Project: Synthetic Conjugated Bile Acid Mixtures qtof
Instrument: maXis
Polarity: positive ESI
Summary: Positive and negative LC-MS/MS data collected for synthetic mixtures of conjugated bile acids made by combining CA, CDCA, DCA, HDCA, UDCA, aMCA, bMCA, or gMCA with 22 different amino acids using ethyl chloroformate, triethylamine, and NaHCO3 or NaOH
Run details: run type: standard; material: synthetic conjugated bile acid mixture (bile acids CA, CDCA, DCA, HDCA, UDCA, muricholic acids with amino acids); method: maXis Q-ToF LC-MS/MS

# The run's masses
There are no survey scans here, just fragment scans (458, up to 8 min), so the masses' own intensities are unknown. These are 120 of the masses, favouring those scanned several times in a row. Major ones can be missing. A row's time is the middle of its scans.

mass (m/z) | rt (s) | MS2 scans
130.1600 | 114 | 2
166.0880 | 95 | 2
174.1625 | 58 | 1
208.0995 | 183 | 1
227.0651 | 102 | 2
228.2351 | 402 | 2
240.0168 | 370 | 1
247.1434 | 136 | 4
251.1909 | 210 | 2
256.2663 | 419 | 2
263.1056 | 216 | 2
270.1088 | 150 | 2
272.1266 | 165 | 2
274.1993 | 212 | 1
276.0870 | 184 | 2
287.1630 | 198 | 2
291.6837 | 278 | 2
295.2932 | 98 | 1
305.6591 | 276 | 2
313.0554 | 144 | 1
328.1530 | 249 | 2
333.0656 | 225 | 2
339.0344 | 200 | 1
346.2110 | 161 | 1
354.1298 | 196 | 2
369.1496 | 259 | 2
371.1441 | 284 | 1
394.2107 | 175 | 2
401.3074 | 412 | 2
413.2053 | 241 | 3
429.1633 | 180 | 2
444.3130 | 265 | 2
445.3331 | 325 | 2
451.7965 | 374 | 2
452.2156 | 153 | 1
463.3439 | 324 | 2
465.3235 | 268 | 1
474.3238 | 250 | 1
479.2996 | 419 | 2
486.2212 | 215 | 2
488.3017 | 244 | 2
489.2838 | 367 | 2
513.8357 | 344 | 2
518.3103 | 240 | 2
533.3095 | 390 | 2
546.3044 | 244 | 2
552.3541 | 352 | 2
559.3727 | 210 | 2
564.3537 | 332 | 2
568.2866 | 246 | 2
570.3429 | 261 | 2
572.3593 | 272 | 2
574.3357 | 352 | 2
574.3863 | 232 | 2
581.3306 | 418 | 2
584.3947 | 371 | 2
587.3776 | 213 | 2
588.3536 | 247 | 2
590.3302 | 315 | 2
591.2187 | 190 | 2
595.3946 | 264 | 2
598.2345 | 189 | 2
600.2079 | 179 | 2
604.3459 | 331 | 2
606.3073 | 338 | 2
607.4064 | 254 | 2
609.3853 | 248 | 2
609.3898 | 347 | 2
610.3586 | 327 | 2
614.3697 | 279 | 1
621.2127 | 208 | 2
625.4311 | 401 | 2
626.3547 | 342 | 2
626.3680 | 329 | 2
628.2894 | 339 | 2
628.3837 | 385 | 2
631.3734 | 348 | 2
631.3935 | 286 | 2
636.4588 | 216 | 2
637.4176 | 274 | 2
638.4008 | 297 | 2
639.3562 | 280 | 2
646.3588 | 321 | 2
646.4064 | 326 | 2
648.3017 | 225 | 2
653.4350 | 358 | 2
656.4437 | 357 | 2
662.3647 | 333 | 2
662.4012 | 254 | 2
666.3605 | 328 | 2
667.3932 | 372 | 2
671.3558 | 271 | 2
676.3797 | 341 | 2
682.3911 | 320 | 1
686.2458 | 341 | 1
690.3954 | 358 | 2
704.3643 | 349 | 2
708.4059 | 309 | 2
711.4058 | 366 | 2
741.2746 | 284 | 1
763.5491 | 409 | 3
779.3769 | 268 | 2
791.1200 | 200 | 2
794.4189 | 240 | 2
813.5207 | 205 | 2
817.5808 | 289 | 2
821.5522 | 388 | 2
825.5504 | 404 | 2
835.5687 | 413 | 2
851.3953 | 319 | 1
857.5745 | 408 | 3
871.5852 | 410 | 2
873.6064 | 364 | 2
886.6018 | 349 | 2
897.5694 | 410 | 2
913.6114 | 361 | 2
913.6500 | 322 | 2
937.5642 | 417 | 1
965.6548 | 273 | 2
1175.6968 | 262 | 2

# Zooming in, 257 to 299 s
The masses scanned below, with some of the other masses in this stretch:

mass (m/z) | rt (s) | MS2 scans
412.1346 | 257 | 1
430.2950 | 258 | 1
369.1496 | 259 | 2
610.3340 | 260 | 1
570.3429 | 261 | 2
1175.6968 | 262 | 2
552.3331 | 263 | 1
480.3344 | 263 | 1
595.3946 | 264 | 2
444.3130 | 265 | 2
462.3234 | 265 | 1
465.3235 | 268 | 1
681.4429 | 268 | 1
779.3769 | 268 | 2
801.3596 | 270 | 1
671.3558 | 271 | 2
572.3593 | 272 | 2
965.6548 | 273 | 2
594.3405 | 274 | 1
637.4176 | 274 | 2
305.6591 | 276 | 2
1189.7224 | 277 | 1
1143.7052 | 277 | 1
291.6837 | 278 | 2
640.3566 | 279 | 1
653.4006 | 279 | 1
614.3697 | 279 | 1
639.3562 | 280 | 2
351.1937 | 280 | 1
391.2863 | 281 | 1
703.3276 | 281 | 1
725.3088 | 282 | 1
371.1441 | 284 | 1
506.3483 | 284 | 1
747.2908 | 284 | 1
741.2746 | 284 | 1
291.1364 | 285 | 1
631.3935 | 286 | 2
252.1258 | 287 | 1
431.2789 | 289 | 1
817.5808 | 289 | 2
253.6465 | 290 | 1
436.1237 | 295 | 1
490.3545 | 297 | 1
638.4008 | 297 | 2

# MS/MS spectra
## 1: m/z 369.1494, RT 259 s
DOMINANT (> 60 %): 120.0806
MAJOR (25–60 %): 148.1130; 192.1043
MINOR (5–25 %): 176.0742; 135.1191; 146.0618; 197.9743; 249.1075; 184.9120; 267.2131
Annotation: Low-mass fragments fit 135.1191 C10H15+. Ranked ion formulas (unconfirmed): C17H25N2O5S+ 0.10.

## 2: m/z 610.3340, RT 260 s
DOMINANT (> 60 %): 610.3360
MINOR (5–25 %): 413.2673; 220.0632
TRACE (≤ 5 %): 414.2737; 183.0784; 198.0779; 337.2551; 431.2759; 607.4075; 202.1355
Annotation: [M+Na]+ of C33H49NO8; a weak lead is Ldopa-ca, CC(CCC(=O)NC(Cc1ccc(O)c(O)c1)C(=O)O)C1CCC2C3C(O)CC4CC(O)CCC4(C)C3CC(O)C12C or something close to it. (p = 0.56). Likely class: Steroids and steroid derivatives.
Chance of each structure for C33H49NO8 [M+Na]+:
- Ldopa-ca, CC(CCC(=O)NC(Cc1ccc(O)c(O)c1)C(=O)O)C1CCC2C3C(O)CC4CC(O)CCC4(C)C3CC(O)C12C: 6%
- LDOPA-gMCA, CC(CCC(=O)NC(Cc1ccc(O)c(O)c1)C(=O)O)C1CCC2C3C(O)C(O)C4CC(O)CCC4(C)C3CCC12C (in silico): 4%
- not listed: 90%
Peak assignments:
- 610.3360 C33H49NNaO8+ precursor
- 220.0632 C11H10NO4+
- 198.0779 C9H12NO4+
- 183.0784 C11H12NaO+

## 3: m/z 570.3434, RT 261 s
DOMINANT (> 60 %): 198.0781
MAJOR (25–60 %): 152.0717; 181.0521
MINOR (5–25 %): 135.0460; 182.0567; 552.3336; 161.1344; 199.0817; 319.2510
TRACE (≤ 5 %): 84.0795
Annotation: The ion is C33H48NO7+. (p = 0.99).
Peak assignments:
- 552.3336 C33H46NO6+ loss of H2O
- 319.2510 C17H35O5+
- 198.0781 C9H12NO4+
- 181.0521 C9H9O4+
- 161.1344 C12H17+
- 152.0717 C8H10NO2+
- 135.0460 C8H7O2+
- 84.0795 C5H10N+

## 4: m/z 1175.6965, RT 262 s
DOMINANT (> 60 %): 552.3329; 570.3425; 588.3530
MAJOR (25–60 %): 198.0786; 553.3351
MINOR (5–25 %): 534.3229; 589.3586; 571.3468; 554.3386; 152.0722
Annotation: Appears at about the same time as scan 2, and together they fit one molecule, C33H49NO8, as [M+Na]+ there and [2M+H]+ here. That would make the ion C66H99N2O16+.

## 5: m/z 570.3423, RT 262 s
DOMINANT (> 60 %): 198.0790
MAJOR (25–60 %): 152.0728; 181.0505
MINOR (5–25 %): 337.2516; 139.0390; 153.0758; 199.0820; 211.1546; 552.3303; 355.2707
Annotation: The ion is C33H48NO7+. (p = 0.99). Likely class: Steroids and steroid derivatives.
Peak assignments:
- 552.3303 C33H46NO6+ loss of H2O
- 337.2516 C24H33O+
- 198.0790 C9H12NO4+
- 181.0505 C9H9O4+
- 152.0728 C8H10NO2+
- 139.0390 C7H7O3+

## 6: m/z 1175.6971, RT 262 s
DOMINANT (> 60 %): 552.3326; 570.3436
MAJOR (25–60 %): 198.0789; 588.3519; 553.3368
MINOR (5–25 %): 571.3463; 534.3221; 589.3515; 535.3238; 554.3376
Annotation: Comes out with scan 2, and together they fit one molecule, C33H49NO8, as [M+Na]+ there and [2M+H]+ here. The ion is then C66H99N2O16+.

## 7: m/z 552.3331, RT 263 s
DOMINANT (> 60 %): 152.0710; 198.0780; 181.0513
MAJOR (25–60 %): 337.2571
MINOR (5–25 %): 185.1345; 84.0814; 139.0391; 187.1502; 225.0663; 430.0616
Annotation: Elutes with scan 2, and the two masses fit one molecule, C33H49NO8, as [M+Na]+ there and [M+H-2H2O]+ here. So this ion is probably C33H46NO6+.
Peak assignments:
- 198.0780 C9H12NO4+
- 187.1502 C14H19+
- 185.1345 C14H17+
- 181.0513 C9H9O4+
- 152.0710 C8H10NO2+
- 139.0391 C7H7O3+
- 84.0814 C5H10N+

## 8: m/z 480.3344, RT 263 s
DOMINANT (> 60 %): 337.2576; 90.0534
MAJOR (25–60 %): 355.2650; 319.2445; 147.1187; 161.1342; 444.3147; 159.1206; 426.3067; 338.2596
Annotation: Likely Ala-CA, CC(NC(=O)CCC(C)C1CCC2C3C(O)CC4CC(O)CCC4(C)C3CC(O)C12C)C(=O)O or a close isomer (C27H45NO6, [M+H]+). (p = 0.86). Likely class: Steroids and steroid derivatives.
Chance of each structure for C27H45NO6 [M+H]+:
- Ala-CA, CC(NC(=O)CCC(C)C1CCC2C3C(O)CC4CC(O)CCC4(C)C3CC(O)C12C)C(=O)O: 16%
- CC(CCC(=O)NCCC(=O)O)C1CCC2C3C(O)CC4CC(O)CCC4(C)C3CC(O)C12C: 3%
- not listed: 81%
Peak assignments:
- 444.3147 C27H42NO4+ loss of 2 H2O
- 426.3067 C27H40NO3+ loss of 3 H2O
- 355.2650 C24H35O2+
- 319.2445 C24H31+
- 161.1342 C12H17+
- 147.1187 C11H15+

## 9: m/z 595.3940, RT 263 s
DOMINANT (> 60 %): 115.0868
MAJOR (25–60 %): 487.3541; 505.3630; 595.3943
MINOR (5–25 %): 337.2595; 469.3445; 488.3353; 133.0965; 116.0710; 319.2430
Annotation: Low-mass fragments fit 133.0965 C5H13N2O2+, 116.0710 C5H10NO2+, 115.0868 C5H11N2O+.

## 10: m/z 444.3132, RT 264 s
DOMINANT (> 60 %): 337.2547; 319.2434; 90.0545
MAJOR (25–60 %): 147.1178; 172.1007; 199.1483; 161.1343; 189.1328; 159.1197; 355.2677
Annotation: Comes out with scan 8, and together they fit one molecule, C27H45NO6, as [M+H]+ there and [M+H-2H2O]+ here. The ion is then C27H42NO4+.
Peak assignments:
- 355.2677 C24H35O2+ loss of C3H7NO2
- 337.2547 C24H33O+
- 319.2434 C24H31+
- 199.1483 C15H19+
- 161.1343 C12H17+
- 147.1178 C11H15+
- 90.0545 C3H8NO2+

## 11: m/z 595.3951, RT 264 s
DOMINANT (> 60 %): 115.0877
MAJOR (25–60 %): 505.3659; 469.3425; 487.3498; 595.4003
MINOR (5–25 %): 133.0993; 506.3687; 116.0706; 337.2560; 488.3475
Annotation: Low-mass fragments fit 116.0706 C5H10NO2+, 115.0877 C5H11N2O+. Ranked ion formulas (unconfirmed): C39H51N2O3+ 0.14.

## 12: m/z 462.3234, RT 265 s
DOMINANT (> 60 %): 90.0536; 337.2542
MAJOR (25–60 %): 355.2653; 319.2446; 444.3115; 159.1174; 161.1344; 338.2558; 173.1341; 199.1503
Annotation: Comes out with scan 8, and the two masses fit one molecule, C27H45NO6, as [M+H]+ there and [M+H-H2O]+ here. The ion is then C27H44NO5+.
Peak assignments:
- 444.3115 C27H42NO4+ loss of H2O
- 355.2653 C24H35O2+
- 337.2542 C24H33O+
- 319.2446 C24H31+
- 199.1503 C15H19+
- 173.1341 C13H17+
- 161.1344 C12H17+
- 159.1174 C12H15+
- 90.0536 C3H8NO2+

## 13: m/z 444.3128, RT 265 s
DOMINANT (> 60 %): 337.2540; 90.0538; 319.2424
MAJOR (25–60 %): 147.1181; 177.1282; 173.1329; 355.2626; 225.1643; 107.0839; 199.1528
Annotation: Comes out with scan 8, and the two masses fit one molecule, C27H45NO6, as [M+H]+ there and [M+H-2H2O]+ here. So this ion is probably C27H42NO4+.
Peak assignments:
- 355.2626 C24H35O2+ loss of C3H7NO2
- 337.2540 C24H33O+
- 319.2424 C24H31+
- 225.1643 C17H21+
- 177.1282 C12H17O+
- 173.1329 C13H17+
- 147.1181 C11H15+
- 90.0538 C3H8NO2+

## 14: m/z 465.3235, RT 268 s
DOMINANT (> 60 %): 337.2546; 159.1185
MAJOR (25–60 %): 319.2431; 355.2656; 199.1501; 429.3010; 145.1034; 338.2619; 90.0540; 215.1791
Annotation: Best ion formula, uncertain: C27H45O6+. Another ion of the same compound would help confirm this. (p = 0.54).
Peak assignments:
- 429.3010 C27H41O4+ loss of 2 H2O
- 355.2656 C24H35O2+
- 337.2546 C24H33O+
- 319.2431 C24H31+
- 215.1791 C16H23+
- 199.1501 C15H19+
- 159.1185 C12H15+
- 145.1034 C11H13+

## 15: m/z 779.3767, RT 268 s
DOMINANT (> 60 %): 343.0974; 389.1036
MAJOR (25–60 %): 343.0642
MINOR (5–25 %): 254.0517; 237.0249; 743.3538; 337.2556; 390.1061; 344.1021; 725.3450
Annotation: Losses from the precursor: 2 H2O to 743.3538, 3 H2O to 725.3450.

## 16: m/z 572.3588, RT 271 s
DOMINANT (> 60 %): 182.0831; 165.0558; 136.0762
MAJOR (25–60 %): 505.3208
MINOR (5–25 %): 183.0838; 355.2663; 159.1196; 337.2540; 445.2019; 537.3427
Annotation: Ion C33H50NO7+, likely [M+H]+ of C33H49NO7; structure open. (p = 0.87). Likely class: Steroids and steroid derivatives.
Peak assignments:
- 505.3208 C29H45O7+ loss of C4H5N
- 355.2663 C24H35O2+
- 337.2540 C24H33O+
- 182.0831 C9H12NO3+
- 165.0558 C9H9O3+
- 136.0762 C8H10NO+

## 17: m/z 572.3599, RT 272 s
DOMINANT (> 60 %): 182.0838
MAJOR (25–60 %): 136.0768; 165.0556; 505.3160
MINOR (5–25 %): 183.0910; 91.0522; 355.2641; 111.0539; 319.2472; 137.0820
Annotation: Ion C33H50NO7+, likely [M+H]+ of C33H49NO7; structure open. (p = 0.76). Likely class: Steroids and steroid derivatives.
Peak assignments:
- 505.3160 C29H45O7+ loss of C4H5N
- 355.2641 C24H35O2+
- 182.0838 C9H12NO3+
- 165.0556 C9H9O3+
- 136.0768 C8H10NO+

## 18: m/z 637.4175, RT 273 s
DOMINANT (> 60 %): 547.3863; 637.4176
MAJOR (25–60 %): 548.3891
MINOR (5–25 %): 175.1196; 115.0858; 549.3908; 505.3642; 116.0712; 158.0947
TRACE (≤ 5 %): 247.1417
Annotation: Low-mass fragments fit 116.0712 C5H10NO2+, 115.0858 C5H11N2O+.

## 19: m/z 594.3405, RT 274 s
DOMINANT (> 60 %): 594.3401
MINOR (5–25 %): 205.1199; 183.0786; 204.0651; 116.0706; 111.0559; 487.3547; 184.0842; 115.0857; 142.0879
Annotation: Comes out with scan 16, and together they fit one molecule, C33H49NO7, as [M+H]+ there and [M+Na]+ here. That would make the ion C33H49NNaO7+.
Peak assignments:
- 594.3401 C33H49NNaO7+ precursor
- 487.3547 C32H48NaO2+
- 205.1199 C11H18NaO2+
- 184.0842 C5H14NO6+
- 183.0786 C11H12NaO+
- 142.0879 C7H12NO2+
- 116.0706 C5H10NO2+

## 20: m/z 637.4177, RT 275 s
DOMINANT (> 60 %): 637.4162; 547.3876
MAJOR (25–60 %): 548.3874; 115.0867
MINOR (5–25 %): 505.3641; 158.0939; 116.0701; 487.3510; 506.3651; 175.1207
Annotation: Low-mass fragments fit 116.0701 C5H10NO2+, 115.0867 C5H11N2O+.

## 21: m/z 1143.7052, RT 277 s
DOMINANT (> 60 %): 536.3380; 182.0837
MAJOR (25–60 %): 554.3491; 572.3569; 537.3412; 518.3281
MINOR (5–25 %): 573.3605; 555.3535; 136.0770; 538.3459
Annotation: The ion is C66H99N2O14+. Some main peaks are unassigned, so the spectrum may be mixed.

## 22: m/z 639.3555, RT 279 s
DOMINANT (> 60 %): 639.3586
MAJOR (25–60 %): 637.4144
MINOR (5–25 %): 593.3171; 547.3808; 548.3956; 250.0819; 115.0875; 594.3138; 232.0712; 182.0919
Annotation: Losses from the precursor: C2H6O to 593.3171. Low-mass fragments fit 115.0875 C5H11N2O+.

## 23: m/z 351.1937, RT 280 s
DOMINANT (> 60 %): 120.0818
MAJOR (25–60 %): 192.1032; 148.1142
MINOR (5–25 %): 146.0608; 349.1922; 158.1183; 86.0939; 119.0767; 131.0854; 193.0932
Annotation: Ion C18H27N2O5+, likely [M+H]+ of C18H26N2O5; structure open. (p = 0.80).
Peak assignments:
- 192.1032 C11H14NO2+
- 158.1183 C8H16NO2+
- 148.1142 C10H14N+
- 146.0608 C9H8NO+
- 131.0854 C10H11+
- 120.0818 C8H10N+

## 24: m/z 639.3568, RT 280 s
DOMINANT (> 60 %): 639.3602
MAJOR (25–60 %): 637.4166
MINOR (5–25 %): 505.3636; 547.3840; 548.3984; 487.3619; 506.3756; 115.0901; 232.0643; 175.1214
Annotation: Unassigned.

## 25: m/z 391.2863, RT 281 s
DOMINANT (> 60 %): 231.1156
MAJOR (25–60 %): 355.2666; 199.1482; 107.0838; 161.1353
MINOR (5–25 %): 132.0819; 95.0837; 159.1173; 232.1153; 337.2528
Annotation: The ion is C24H39O4+. (p = 0.95). Likely class: Steroids and steroid derivatives.
Peak assignments:
- 355.2666 C24H35O2+ loss of 2 H2O
- 337.2528 C24H33O+ loss of 3 H2O
- 199.1482 C15H19+
- 159.1173 C12H15+

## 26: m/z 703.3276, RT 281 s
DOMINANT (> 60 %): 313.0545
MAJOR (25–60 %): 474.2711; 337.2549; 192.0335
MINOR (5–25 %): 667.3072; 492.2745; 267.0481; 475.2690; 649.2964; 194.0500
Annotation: Losses from the precursor: 2 H2O to 667.3072, 3 H2O to 649.2964.

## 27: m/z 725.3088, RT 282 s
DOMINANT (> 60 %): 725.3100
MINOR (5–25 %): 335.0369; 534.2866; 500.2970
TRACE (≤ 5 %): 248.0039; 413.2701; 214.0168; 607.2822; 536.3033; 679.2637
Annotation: Losses from the precursor: C2H6O to 679.2637. Ranked ion formulas (unconfirmed): C41H45N2O10+ 0.17; C29H49N4O17+ 0.09.

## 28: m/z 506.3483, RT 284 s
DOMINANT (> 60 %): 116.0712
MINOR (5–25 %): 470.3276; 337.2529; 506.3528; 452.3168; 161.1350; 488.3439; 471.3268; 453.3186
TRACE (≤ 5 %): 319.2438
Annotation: Level 2: Pro-gMCA | C29H47NO6 | [M+H]+ | CC(CCC(=O)N1CCCC1C(=O)O)C1CCC2C3C(O)C(O)C4CC(O)CCC4(C)C3CCC12C.
Peak assignments:
- 506.3528 C29H48NO6+ precursor
- 488.3439 C29H46NO5+ loss of H2O
- 470.3276 C29H44NO4+ loss of 2 H2O
- 453.3186 C26H45O6+ loss of C3H3N
- 452.3168 C29H42NO3+ loss of 3 H2O
- 161.1350 C12H17+
- 116.0712 C5H10NO2+

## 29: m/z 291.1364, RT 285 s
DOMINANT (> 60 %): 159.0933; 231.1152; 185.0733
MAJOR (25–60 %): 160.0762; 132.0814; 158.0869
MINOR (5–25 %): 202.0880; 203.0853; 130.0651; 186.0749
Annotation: Ion C15H19N2O4+, likely [M+H]+ of C15H18N2O4; structure open. (p = 0.94).
Chance of each structure for C15H18N2O4 [M+H]+:
- 3-hydroxybutyroyl tryptophan, CC(O)CC(=O)NC(Cc1c[nH]c2ccccc12)C(=O)O (in silico): 11%
- 2-(butanoylamino)-3-(5-hydroxy-1H-indol-3-yl)propanoic acid, CCCC(=O)NC(Cc1c[nH]c2ccc(O)cc12)C(=O)O: 4%
- not listed: 85%
Peak assignments:
- 231.1152 C13H15N2O2+ loss of C2H4O2
- 202.0880 C12H12NO2+ loss of C3H7NO2
- 185.0733 C11H9N2O+
- 160.0762 C10H10NO+
- 159.0933 C10H11N2+
- 132.0814 C9H10N+
- 130.0651 C9H8N+

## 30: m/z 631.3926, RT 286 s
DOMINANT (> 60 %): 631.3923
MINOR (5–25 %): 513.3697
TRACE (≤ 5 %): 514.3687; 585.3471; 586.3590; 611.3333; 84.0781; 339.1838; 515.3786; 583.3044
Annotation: Best ion formula, uncertain: C33H56N2NaO8+. Another ion of the same compound would help confirm this. (p = 0.62)

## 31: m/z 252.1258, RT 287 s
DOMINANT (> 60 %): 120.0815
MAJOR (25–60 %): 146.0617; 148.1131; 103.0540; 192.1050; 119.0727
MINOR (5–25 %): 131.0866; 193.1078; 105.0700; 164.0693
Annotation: Ion C13H18NO4+, likely [M+H]+ of C13H17NO4; structure open. (p = 0.98). Likely class: Carboxylic acids and derivatives.
Chance of each structure for C13H17NO4 [M+H]+:
- 3-hydroxybutyroyl phenylalanine, CC(O)CC(=O)NC(Cc1ccccc1)C(=O)O (in silico): 10%
- not listed: 90%
Peak assignments:
- 192.1050 C11H14NO2+ loss of C2H4O2
- 148.1131 C10H14N+
- 146.0617 C9H8NO+
- 131.0866 C10H11+
- 120.0815 C8H10N+
- 119.0727 C5H11O3+
- 105.0700 C8H9+
- 103.0540 C8H7+

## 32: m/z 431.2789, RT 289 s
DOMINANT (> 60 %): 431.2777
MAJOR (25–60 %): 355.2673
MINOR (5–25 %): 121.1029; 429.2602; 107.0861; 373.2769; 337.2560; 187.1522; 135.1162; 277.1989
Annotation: Best ion formula, uncertain: C24H40NaO5+. (p = 0.75).
Peak assignments:
- 431.2777 C24H40NaO5+ precursor
- 355.2673 C24H35O2+
- 277.1989 C21H25+
- 121.1029 C9H13+
- 107.0861 C8H11+

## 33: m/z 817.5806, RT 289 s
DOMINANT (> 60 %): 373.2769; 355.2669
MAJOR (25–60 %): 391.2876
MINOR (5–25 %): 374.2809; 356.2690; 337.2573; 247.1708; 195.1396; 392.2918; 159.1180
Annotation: Best ion formula, uncertain: C48H81O10+. (p = 0.72).
Peak assignments:
- 391.2876 C24H39O4+
- 373.2769 C24H37O3+
- 355.2669 C24H35O2+
- 247.1708 C16H23O2+
- 195.1396 C12H19O2+
- 159.1180 C12H15+

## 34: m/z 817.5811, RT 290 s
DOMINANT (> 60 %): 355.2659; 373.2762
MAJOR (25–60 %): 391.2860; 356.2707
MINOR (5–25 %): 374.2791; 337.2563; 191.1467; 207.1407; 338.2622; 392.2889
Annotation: Best ion formula, uncertain: C48H81O10+. (p = 0.72).
Peak assignments:
- 391.2860 C24H39O4+
- 373.2762 C24H37O3+
- 355.2659 C24H35O2+
- 207.1407 C13H19O2+

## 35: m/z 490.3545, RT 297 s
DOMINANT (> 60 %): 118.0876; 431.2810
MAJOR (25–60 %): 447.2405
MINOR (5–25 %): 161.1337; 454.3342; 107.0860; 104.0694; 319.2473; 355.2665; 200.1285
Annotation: Best ion formula, uncertain: C29H48NO5+. (p = 0.78). Likely class: Steroids and steroid derivatives.
Peak assignments:
- 454.3342 C29H44NO3+ loss of 2 H2O
- 431.2810 C26H39O5+ loss of C3H9N
- 355.2665 C24H35O2+
- 319.2473 C17H35O5+
- 200.1285 C10H18NO3+
- 161.1337 C12H17+
- 118.0876 C5H12NO2+
- 107.0860 C8H11+
- 104.0694 C4H10NO2+

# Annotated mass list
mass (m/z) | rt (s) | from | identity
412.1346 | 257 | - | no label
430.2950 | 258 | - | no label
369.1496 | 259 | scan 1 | no label
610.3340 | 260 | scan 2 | tentatively Ldopa-ca or an isomer, C33H49NO8 [M+Na]+
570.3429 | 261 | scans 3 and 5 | C33H48NO7+
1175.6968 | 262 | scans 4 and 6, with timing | probably [2M+H]+ of the molecule that gives 610.3340 (tentatively Ldopa-ca or an isomer)
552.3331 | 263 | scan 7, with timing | probably [M+H-2H2O]+ of the molecule that gives 610.3340 (tentatively Ldopa-ca or an isomer)
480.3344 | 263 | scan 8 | likely Ala-CA or an isomer, C27H45NO6 [M+H]+
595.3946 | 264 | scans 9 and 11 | no label
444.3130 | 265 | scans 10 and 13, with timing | probably [M+H-2H2O]+ of the molecule that gives 480.3344 (likely Ala-CA or an isomer)
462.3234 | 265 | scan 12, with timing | probably [M+H-H2O]+ of the molecule that gives 480.3344 (likely Ala-CA or an isomer)
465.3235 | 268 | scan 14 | tentatively C27H45O6+
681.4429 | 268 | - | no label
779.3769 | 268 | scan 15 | no label
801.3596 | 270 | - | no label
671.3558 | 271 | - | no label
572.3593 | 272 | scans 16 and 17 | probably C33H49NO7 [M+H]+
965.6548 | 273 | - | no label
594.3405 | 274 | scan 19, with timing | probably [M+Na]+ of the molecule that gives 572.3593 (C33H49NO7)
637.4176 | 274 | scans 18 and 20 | no label
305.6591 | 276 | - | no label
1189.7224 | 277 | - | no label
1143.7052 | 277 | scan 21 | probably C66H99N2O14+ (the spectrum may be mixed)
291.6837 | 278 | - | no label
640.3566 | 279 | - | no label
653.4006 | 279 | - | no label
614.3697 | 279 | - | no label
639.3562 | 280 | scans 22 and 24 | no label
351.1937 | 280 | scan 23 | probably C18H26N2O5 [M+H]+
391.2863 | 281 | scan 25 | C24H39O4+
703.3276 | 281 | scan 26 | no label
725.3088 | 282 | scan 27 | no label
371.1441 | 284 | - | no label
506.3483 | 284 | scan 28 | putatively Pro-gMCA, C29H47NO6 [M+H]+
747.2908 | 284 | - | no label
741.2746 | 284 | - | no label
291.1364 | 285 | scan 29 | probably C15H18N2O4 [M+H]+
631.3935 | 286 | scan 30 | tentatively C33H56N2NaO8+
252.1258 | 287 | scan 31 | probably C13H17NO4 [M+H]+
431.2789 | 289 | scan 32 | tentatively C24H40NaO5+
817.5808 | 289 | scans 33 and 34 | tentatively C48H81O10+
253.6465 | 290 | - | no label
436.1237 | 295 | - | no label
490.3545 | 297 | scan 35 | tentatively C29H48NO5+
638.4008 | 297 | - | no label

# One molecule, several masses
- At 260 s, 3 masses probably come from one molecule, tentatively Ldopa-ca or an isomer (C33H49NO8): 610.3340 [M+Na]+, 552.3331 [M+H-2H2O]+ and 1175.6968 [2M+H]+.
- At 263 s, 3 masses probably come from one molecule, likely Ala-CA or an isomer (C27H45NO6): 480.3344 [M+H]+, 462.3234 [M+H-H2O]+ and 444.3130 [M+H-2H2O]+.
- At 272 s, 2 masses probably come from one molecule, C33H49NO7: 572.3593 [M+H]+ and 594.3405 [M+Na]+.